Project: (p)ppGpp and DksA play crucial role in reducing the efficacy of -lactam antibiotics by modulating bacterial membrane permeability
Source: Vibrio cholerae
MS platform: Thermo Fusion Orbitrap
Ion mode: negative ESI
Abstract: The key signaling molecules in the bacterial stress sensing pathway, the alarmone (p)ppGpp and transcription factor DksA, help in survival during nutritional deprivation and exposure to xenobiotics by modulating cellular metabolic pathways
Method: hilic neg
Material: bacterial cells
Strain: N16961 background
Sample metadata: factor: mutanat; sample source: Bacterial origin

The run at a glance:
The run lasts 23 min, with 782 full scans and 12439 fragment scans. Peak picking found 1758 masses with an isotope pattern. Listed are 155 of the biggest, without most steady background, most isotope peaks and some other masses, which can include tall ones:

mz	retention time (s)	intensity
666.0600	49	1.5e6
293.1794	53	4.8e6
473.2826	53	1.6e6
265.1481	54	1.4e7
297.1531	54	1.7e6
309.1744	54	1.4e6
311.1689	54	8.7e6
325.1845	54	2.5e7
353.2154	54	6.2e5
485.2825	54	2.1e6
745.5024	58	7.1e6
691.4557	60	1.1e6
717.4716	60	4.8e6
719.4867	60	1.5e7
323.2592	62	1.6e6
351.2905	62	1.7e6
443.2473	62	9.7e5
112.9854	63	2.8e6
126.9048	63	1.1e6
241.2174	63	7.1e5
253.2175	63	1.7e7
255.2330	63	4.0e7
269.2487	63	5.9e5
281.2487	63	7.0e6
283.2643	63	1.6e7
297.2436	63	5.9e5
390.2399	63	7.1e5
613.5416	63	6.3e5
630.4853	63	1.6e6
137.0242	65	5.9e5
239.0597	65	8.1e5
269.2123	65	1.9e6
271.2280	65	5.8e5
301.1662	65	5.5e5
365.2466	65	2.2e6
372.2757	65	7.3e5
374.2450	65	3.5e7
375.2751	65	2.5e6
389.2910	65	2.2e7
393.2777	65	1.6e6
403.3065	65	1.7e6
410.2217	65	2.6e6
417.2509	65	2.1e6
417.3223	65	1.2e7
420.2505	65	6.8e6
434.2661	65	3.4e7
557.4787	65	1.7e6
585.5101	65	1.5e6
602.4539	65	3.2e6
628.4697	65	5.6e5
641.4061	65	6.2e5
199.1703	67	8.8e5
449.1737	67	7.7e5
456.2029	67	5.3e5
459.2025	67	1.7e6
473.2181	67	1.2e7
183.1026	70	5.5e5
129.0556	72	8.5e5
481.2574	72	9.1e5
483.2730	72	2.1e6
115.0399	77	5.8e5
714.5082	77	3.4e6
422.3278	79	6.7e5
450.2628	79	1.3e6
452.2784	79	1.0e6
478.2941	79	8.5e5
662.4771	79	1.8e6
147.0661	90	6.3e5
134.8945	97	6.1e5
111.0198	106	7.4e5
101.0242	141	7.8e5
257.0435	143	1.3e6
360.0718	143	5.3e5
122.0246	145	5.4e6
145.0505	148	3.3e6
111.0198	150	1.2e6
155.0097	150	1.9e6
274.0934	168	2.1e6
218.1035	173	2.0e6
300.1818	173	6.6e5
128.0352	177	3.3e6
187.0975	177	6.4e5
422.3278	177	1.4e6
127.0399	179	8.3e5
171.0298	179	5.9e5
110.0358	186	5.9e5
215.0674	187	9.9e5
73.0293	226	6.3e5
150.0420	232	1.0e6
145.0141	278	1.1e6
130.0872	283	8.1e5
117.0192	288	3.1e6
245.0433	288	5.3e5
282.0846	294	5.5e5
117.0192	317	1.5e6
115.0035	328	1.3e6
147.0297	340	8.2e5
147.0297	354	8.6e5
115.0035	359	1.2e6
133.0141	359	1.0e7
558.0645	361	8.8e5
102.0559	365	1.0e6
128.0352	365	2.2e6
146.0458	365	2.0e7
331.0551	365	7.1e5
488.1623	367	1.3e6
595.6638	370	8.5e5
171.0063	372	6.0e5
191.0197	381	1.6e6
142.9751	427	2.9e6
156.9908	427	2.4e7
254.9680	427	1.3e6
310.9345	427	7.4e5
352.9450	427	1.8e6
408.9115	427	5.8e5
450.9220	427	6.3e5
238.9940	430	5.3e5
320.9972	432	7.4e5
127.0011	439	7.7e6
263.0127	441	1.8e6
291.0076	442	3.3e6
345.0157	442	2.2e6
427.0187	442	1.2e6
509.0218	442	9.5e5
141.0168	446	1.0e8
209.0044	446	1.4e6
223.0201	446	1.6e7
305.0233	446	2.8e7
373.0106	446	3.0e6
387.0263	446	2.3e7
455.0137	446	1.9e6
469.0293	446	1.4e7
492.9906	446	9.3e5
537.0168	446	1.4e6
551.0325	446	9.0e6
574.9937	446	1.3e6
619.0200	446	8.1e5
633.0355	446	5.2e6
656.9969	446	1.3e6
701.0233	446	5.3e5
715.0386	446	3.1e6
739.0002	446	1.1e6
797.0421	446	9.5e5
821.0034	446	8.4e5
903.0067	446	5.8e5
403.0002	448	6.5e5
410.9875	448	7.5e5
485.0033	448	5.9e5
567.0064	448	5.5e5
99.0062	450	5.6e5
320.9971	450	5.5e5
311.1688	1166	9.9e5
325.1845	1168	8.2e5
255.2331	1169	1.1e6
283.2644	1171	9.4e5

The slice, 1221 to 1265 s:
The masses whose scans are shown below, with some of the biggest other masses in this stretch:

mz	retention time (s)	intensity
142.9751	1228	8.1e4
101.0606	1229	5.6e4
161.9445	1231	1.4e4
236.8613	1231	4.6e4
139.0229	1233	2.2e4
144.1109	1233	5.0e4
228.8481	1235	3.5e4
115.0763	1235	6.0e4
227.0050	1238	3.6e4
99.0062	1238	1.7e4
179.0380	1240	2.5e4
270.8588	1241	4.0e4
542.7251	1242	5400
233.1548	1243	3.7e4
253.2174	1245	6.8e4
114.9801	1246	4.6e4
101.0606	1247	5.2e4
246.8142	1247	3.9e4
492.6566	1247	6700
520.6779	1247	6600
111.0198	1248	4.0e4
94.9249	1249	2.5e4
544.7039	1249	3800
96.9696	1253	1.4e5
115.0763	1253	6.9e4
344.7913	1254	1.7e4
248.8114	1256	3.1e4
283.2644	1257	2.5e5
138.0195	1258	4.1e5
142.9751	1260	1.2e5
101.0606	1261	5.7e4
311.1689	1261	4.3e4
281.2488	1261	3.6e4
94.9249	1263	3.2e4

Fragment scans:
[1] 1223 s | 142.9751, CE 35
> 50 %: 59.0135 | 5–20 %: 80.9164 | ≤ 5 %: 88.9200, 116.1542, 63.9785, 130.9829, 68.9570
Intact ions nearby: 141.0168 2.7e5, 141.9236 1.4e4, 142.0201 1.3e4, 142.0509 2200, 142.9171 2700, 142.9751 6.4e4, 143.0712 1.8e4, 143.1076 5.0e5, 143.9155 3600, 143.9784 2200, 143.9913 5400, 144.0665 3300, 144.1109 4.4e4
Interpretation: Best ion formula, uncertain: C2H4ClO5-. Another ion of the same compound would help confirm this. The spectrum may be mixed.

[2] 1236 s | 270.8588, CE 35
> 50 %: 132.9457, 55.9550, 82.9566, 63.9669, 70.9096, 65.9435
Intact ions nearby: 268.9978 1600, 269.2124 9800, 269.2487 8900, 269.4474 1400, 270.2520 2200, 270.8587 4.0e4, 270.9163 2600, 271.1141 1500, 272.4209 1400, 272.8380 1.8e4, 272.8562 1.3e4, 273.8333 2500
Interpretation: Reads as inorganic or metal-containing ion.

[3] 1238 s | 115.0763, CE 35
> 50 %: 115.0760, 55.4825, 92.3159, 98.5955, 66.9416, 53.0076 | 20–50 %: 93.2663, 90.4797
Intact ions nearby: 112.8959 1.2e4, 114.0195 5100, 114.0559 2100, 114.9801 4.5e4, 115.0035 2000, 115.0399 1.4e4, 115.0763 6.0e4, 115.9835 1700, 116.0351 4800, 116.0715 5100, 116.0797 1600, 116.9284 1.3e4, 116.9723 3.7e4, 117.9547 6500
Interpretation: Composition C6H11O2-; not identified further. A better scan would help confirm this. Some main peaks are unassigned, so the spectrum may be mixed. The spectrum may be mixed.

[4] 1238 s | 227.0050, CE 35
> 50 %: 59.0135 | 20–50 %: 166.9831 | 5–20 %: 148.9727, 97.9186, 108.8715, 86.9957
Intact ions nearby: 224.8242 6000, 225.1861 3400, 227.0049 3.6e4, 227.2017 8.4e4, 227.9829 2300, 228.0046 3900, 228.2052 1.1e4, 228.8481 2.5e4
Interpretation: Unknown. The spectrum may be mixed.

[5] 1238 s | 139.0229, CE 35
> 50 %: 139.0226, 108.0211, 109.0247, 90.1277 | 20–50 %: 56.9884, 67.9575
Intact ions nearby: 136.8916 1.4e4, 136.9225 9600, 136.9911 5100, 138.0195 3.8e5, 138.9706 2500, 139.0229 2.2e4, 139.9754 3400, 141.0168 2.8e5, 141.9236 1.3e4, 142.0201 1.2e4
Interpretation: Composition C6H4NO3-; not identified further. What was isolated is the M+1 isotope of that ion.

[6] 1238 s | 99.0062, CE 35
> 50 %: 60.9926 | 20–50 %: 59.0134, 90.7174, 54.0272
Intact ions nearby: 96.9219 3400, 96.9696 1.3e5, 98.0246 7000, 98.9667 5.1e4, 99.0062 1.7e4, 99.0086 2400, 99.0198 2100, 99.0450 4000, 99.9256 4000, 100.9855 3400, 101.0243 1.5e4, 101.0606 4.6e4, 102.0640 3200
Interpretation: Likely salt cluster ion: C2H4O3Na-. A better scan would help confirm this. The spectrum may be mixed.

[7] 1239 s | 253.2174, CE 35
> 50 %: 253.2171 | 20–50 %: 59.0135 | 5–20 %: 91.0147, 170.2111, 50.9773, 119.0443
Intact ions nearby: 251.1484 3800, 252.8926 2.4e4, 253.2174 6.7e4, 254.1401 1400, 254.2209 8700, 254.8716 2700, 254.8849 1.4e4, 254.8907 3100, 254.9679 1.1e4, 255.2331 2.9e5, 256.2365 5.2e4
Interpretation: Best ion formula, uncertain: C16H29O2-.

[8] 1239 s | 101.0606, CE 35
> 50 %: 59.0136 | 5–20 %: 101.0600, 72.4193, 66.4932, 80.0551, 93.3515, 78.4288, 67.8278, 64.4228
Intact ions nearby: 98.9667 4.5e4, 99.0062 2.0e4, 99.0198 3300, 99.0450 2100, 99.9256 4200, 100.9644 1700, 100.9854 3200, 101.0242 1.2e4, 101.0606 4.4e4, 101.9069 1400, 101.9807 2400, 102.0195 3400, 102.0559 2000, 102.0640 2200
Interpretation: Neutral losses: C3H6 to 59.0136. Composition C5H9O2-; not identified further. A better scan would help confirm this.

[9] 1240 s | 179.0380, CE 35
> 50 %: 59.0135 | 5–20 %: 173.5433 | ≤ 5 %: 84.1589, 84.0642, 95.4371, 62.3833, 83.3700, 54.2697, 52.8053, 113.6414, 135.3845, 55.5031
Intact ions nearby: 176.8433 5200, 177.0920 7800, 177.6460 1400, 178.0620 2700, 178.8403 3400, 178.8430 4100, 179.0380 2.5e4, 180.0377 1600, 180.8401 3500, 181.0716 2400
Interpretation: C6H11O4S-; most likely C6H12O4S as [M-H]-. No structure assigned. A better scan would help confirm this.

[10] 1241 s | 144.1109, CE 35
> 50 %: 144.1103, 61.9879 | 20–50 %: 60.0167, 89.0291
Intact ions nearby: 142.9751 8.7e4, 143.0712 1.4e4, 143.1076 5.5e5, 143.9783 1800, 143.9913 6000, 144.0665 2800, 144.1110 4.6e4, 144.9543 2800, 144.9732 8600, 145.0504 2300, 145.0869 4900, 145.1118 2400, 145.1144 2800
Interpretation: Best ion formula, uncertain: C8H15O2-. What was isolated is the M+1 isotope of that ion.

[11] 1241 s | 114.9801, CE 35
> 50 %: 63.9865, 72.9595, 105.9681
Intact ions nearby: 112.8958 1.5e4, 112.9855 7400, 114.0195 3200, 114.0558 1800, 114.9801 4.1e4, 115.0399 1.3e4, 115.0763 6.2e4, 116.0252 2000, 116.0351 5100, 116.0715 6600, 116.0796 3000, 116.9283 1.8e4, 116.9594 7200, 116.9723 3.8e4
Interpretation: Best ion formula, uncertain: CH4ClO4-. Another ion of the same compound would help confirm this. Some main peaks are unassigned, so the spectrum may be mixed. The spectrum may be mixed.

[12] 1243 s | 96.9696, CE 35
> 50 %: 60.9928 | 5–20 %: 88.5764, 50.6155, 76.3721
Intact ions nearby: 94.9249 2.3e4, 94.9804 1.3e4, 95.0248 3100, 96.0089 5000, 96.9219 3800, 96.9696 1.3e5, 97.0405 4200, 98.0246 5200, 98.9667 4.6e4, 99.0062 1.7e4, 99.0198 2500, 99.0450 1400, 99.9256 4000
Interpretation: Neutral losses: HCl to 60.9928. CH2ClO3-; most likely CH3ClO3 as [M-H]-. No structure assigned. A better scan would help confirm this.
Possible structures (probability): chloromethanetriol, OC(O)(O)Cl as [M-H]-, p=28% | Carbonic acid, O=C(O)O as [M+Cl]-, p=11% | other, p=61%

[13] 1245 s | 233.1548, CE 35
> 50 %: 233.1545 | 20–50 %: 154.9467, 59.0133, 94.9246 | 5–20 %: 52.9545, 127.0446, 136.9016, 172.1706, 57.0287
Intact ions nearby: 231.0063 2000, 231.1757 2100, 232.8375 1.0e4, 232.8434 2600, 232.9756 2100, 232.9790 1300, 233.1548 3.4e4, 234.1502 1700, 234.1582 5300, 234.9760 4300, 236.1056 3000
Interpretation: Best ion formula, uncertain: C15H21O2-. A better scan would help confirm this.

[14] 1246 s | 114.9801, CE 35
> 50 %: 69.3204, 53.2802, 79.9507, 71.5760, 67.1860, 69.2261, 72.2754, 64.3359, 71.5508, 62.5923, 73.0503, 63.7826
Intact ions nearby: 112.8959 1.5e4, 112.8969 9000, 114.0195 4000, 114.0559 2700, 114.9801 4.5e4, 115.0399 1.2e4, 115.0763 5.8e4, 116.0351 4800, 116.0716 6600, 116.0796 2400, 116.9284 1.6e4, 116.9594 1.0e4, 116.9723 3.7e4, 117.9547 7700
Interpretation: Best ion formula, uncertain: CH4ClO4-. Another ion of the same compound would help confirm this. Some main peaks are unassigned, so the spectrum may be mixed. The spectrum may be mixed.

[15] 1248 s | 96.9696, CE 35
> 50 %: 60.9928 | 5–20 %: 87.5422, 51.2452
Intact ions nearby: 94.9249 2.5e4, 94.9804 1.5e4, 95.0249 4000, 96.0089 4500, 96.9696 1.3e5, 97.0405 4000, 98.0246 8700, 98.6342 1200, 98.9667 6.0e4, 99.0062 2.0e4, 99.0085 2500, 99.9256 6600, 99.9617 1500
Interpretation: Neutral losses: HCl to 60.9928. Best ion formula, uncertain: CH2ClO3-. A better scan would help confirm this.
Possible structures (probability): Carbonic acid, O=C(O)O as [M+Cl]-, p=20% | chloromethanetriol, OC(O)(O)Cl as [M-H]-, p=9% | other, p=71%

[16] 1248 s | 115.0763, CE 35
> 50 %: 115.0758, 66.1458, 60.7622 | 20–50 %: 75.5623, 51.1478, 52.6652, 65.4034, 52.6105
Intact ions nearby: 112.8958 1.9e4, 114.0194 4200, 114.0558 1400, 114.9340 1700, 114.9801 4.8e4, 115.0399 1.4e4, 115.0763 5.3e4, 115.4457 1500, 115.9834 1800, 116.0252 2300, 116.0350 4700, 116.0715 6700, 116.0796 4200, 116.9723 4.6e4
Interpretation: Best ion formula, uncertain: C6H11O2-. A better scan would help confirm this. Some main peaks are unassigned, so the spectrum may be mixed. The spectrum may be mixed.

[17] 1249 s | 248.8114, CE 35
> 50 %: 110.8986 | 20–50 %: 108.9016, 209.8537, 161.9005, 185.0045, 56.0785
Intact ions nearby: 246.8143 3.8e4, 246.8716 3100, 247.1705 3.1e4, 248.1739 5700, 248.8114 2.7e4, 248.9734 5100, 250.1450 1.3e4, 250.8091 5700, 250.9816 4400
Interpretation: Reads as inorganic or metal-containing ion.

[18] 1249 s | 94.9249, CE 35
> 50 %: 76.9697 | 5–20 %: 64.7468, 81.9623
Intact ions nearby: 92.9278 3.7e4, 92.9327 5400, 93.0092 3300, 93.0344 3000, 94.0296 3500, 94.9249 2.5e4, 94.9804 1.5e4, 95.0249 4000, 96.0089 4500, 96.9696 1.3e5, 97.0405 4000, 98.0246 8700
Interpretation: Reads as inorganic or metal-containing ion. A better scan would help confirm this.

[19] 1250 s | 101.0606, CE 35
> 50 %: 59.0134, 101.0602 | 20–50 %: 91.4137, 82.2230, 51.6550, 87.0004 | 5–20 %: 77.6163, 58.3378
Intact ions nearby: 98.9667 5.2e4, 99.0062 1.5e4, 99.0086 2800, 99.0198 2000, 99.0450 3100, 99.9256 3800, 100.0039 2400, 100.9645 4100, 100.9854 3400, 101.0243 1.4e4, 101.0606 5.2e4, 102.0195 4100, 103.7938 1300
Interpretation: Neutral losses: C3H6 to 59.0134. Best ion formula, uncertain: C5H9O2-.

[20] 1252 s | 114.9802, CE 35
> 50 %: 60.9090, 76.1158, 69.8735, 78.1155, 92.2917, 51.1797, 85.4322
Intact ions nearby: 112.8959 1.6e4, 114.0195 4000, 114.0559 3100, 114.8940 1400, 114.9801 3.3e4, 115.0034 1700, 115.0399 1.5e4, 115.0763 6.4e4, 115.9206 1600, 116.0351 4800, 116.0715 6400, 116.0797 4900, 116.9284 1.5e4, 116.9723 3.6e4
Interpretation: Best ion formula, uncertain: CH4ClO4-. Another ion of the same compound would help confirm this. Some main peaks are unassigned, so the spectrum may be mixed. The spectrum may be mixed.

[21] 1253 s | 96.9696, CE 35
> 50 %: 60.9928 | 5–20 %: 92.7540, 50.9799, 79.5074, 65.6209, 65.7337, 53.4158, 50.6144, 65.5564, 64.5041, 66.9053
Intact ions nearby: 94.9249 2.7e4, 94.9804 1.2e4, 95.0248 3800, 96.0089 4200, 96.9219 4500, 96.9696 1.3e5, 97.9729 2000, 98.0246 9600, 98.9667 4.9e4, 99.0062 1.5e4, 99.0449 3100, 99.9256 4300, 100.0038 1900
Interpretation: Neutral losses: HCl to 60.9928. Best ion formula, uncertain: CH2ClO3-. A better scan would help confirm this.
Possible structures (probability): Carbonic acid, O=C(O)O as [M+Cl]-, p=20% | chloromethanetriol, OC(O)(O)Cl as [M-H]-, p=9% | other, p=71%

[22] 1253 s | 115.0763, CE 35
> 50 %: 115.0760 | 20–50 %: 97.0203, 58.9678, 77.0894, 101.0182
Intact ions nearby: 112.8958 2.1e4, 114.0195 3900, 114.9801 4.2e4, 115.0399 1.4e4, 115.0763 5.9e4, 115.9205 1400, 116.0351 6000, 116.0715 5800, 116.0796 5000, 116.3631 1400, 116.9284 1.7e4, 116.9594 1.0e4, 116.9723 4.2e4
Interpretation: Best ion formula, uncertain: C6H11O2-. A better scan would help confirm this. Some main peaks are unassigned, so the spectrum may be mixed.

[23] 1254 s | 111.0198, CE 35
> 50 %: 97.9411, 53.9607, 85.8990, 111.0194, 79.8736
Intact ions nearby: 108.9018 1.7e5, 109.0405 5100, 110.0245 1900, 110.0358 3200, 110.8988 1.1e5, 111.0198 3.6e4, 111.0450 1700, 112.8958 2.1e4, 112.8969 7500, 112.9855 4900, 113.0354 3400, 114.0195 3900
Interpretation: Reads as inorganic or metal-containing ion. The spectrum may be mixed.

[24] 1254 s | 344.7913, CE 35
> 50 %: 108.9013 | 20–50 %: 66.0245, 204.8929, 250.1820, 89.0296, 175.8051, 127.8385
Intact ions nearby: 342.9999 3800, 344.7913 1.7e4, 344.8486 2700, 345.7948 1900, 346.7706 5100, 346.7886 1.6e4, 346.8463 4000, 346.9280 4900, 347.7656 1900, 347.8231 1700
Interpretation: Reads as inorganic or metal-containing ion.

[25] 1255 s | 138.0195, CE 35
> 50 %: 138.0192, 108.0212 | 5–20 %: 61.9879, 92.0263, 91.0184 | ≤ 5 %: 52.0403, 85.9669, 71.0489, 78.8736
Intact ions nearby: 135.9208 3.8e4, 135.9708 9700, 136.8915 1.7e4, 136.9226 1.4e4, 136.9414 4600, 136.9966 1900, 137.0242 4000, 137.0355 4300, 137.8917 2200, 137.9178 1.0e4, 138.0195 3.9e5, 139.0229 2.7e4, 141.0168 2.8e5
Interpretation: Composition C6H4NO3-; not identified further.

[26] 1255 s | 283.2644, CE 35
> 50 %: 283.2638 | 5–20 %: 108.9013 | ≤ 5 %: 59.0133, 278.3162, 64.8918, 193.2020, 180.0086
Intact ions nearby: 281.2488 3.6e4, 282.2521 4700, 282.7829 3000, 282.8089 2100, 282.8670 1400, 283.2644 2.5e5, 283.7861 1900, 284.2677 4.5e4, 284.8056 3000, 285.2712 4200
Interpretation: Best ion formula, uncertain: C18H35O2-.

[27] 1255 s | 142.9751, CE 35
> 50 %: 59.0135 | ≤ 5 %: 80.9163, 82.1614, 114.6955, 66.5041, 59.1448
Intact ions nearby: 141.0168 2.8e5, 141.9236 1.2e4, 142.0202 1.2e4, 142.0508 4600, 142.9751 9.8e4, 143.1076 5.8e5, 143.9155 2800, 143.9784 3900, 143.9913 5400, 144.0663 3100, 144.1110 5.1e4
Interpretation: Best ion formula, uncertain: C2H4ClO5-. Another ion of the same compound would help confirm this. The spectrum may be mixed.

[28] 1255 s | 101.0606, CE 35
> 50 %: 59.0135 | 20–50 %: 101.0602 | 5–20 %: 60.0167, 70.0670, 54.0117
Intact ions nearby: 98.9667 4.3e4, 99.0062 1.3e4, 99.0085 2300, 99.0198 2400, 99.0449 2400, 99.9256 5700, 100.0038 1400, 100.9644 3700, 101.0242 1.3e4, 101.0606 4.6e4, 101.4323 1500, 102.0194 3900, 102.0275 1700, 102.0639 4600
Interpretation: Neutral losses: C3H6 to 59.0135. C5H9O2-; most likely C5H10O2 as [M-H]-. No structure assigned. A better scan would help confirm this.

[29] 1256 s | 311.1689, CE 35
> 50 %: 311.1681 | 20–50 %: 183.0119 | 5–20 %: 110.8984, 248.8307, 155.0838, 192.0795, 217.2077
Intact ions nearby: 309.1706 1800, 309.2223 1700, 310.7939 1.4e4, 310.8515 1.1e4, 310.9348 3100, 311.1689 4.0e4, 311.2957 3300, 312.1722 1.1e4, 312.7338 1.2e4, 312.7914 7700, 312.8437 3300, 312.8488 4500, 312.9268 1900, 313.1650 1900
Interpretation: Best ion formula, uncertain: C17H27O3S-.
Possible structures for C17H28O3S [M-H]- (probability): C11-LAS, CCCCCCC(CCCC)c1ccc(S(=O)(=O)O)cc1, p=23% | 4-undecan-3-ylbenzenesulfonic acid, CCCCCCCCC(CC)c1ccc(S(=O)(=O)O)cc1, p=6% | 4-undecylbenzenesulfonic acid, CCCCCCCCCCCc1ccc(S(=O)(=O)O)cc1, p=4% | other, p=67%

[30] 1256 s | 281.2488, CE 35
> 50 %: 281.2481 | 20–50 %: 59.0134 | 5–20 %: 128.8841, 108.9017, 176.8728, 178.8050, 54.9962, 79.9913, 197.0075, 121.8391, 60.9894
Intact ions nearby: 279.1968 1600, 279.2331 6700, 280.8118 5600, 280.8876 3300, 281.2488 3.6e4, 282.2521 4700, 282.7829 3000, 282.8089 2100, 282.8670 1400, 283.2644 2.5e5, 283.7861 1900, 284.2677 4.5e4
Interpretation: Best ion formula, uncertain: C18H33O2-.

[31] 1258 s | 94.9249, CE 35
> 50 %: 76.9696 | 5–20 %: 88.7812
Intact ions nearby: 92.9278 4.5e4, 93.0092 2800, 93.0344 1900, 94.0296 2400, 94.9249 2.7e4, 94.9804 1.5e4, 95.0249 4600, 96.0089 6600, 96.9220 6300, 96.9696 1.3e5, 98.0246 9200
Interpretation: Reads as inorganic or metal-containing ion. A better scan would help confirm this.

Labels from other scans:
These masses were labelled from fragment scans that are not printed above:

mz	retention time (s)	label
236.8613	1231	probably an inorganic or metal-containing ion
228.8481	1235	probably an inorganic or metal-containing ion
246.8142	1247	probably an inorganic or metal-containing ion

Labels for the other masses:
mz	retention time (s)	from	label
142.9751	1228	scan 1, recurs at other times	tentatively C2H4ClO5- (the spectrum may be mixed) (perhaps background, or a peak's tail)
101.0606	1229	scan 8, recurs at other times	probably C5H9O2- (perhaps background, or a peak's tail)
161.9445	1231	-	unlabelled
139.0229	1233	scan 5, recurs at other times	perhaps an isotope peak of C6H4NO3- (perhaps background, or a peak's tail)
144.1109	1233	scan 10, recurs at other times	perhaps an isotope peak of C8H15O2- (perhaps background, or a peak's tail)
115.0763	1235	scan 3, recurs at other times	probably C6H11O2- (the spectrum may be mixed) (perhaps background, or a peak's tail)
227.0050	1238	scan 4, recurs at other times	unlabelled (perhaps background, or a peak's tail)
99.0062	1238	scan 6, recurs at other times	probably a salt cluster ion (perhaps background, or a peak's tail)
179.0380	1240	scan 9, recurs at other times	probably C6H12O4S [M-H]- (perhaps background, or a peak's tail)
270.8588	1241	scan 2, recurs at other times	probably an inorganic or metal-containing ion (perhaps background, or a peak's tail)
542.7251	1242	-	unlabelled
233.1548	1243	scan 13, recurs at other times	tentatively C15H21O2- (perhaps background, or a peak's tail)
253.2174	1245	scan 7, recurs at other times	tentatively C16H29O2- (perhaps background, or a peak's tail)
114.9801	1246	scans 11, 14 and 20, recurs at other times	tentatively CH4ClO4- (the spectrum may be mixed) (perhaps background, or a peak's tail)
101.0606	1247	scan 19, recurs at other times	tentatively C5H9O2- (perhaps background, or a peak's tail)
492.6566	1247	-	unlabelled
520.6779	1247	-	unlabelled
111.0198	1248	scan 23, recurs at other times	probably an inorganic or metal-containing ion (perhaps background, or a peak's tail)
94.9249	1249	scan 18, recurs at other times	probably an inorganic or metal-containing ion (perhaps background, or a peak's tail)
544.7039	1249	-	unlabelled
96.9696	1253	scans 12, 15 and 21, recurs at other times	probably CH3ClO3 [M-H]- (perhaps background, or a peak's tail)
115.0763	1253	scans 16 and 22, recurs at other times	tentatively C6H11O2- (the spectrum may be mixed) (perhaps background, or a peak's tail)
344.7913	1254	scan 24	probably an inorganic or metal-containing ion
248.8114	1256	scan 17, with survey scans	probably an isotope peak of 246.8142
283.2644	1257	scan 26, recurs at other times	tentatively C18H35O2- (perhaps background, or a peak's tail)
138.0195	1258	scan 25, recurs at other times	probably C6H4NO3- (perhaps background, or a peak's tail)
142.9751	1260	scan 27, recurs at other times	tentatively C2H4ClO5- (the spectrum may be mixed) (perhaps background, or a peak's tail)
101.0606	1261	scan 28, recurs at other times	probably C5H10O2 [M-H]- (perhaps background, or a peak's tail)
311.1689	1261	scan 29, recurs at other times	tentatively C17H27O3S- (perhaps background, or a peak's tail)
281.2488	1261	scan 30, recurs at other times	tentatively C18H33O2- (perhaps background, or a peak's tail)
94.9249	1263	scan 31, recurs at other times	probably an inorganic or metal-containing ion (perhaps background, or a peak's tail)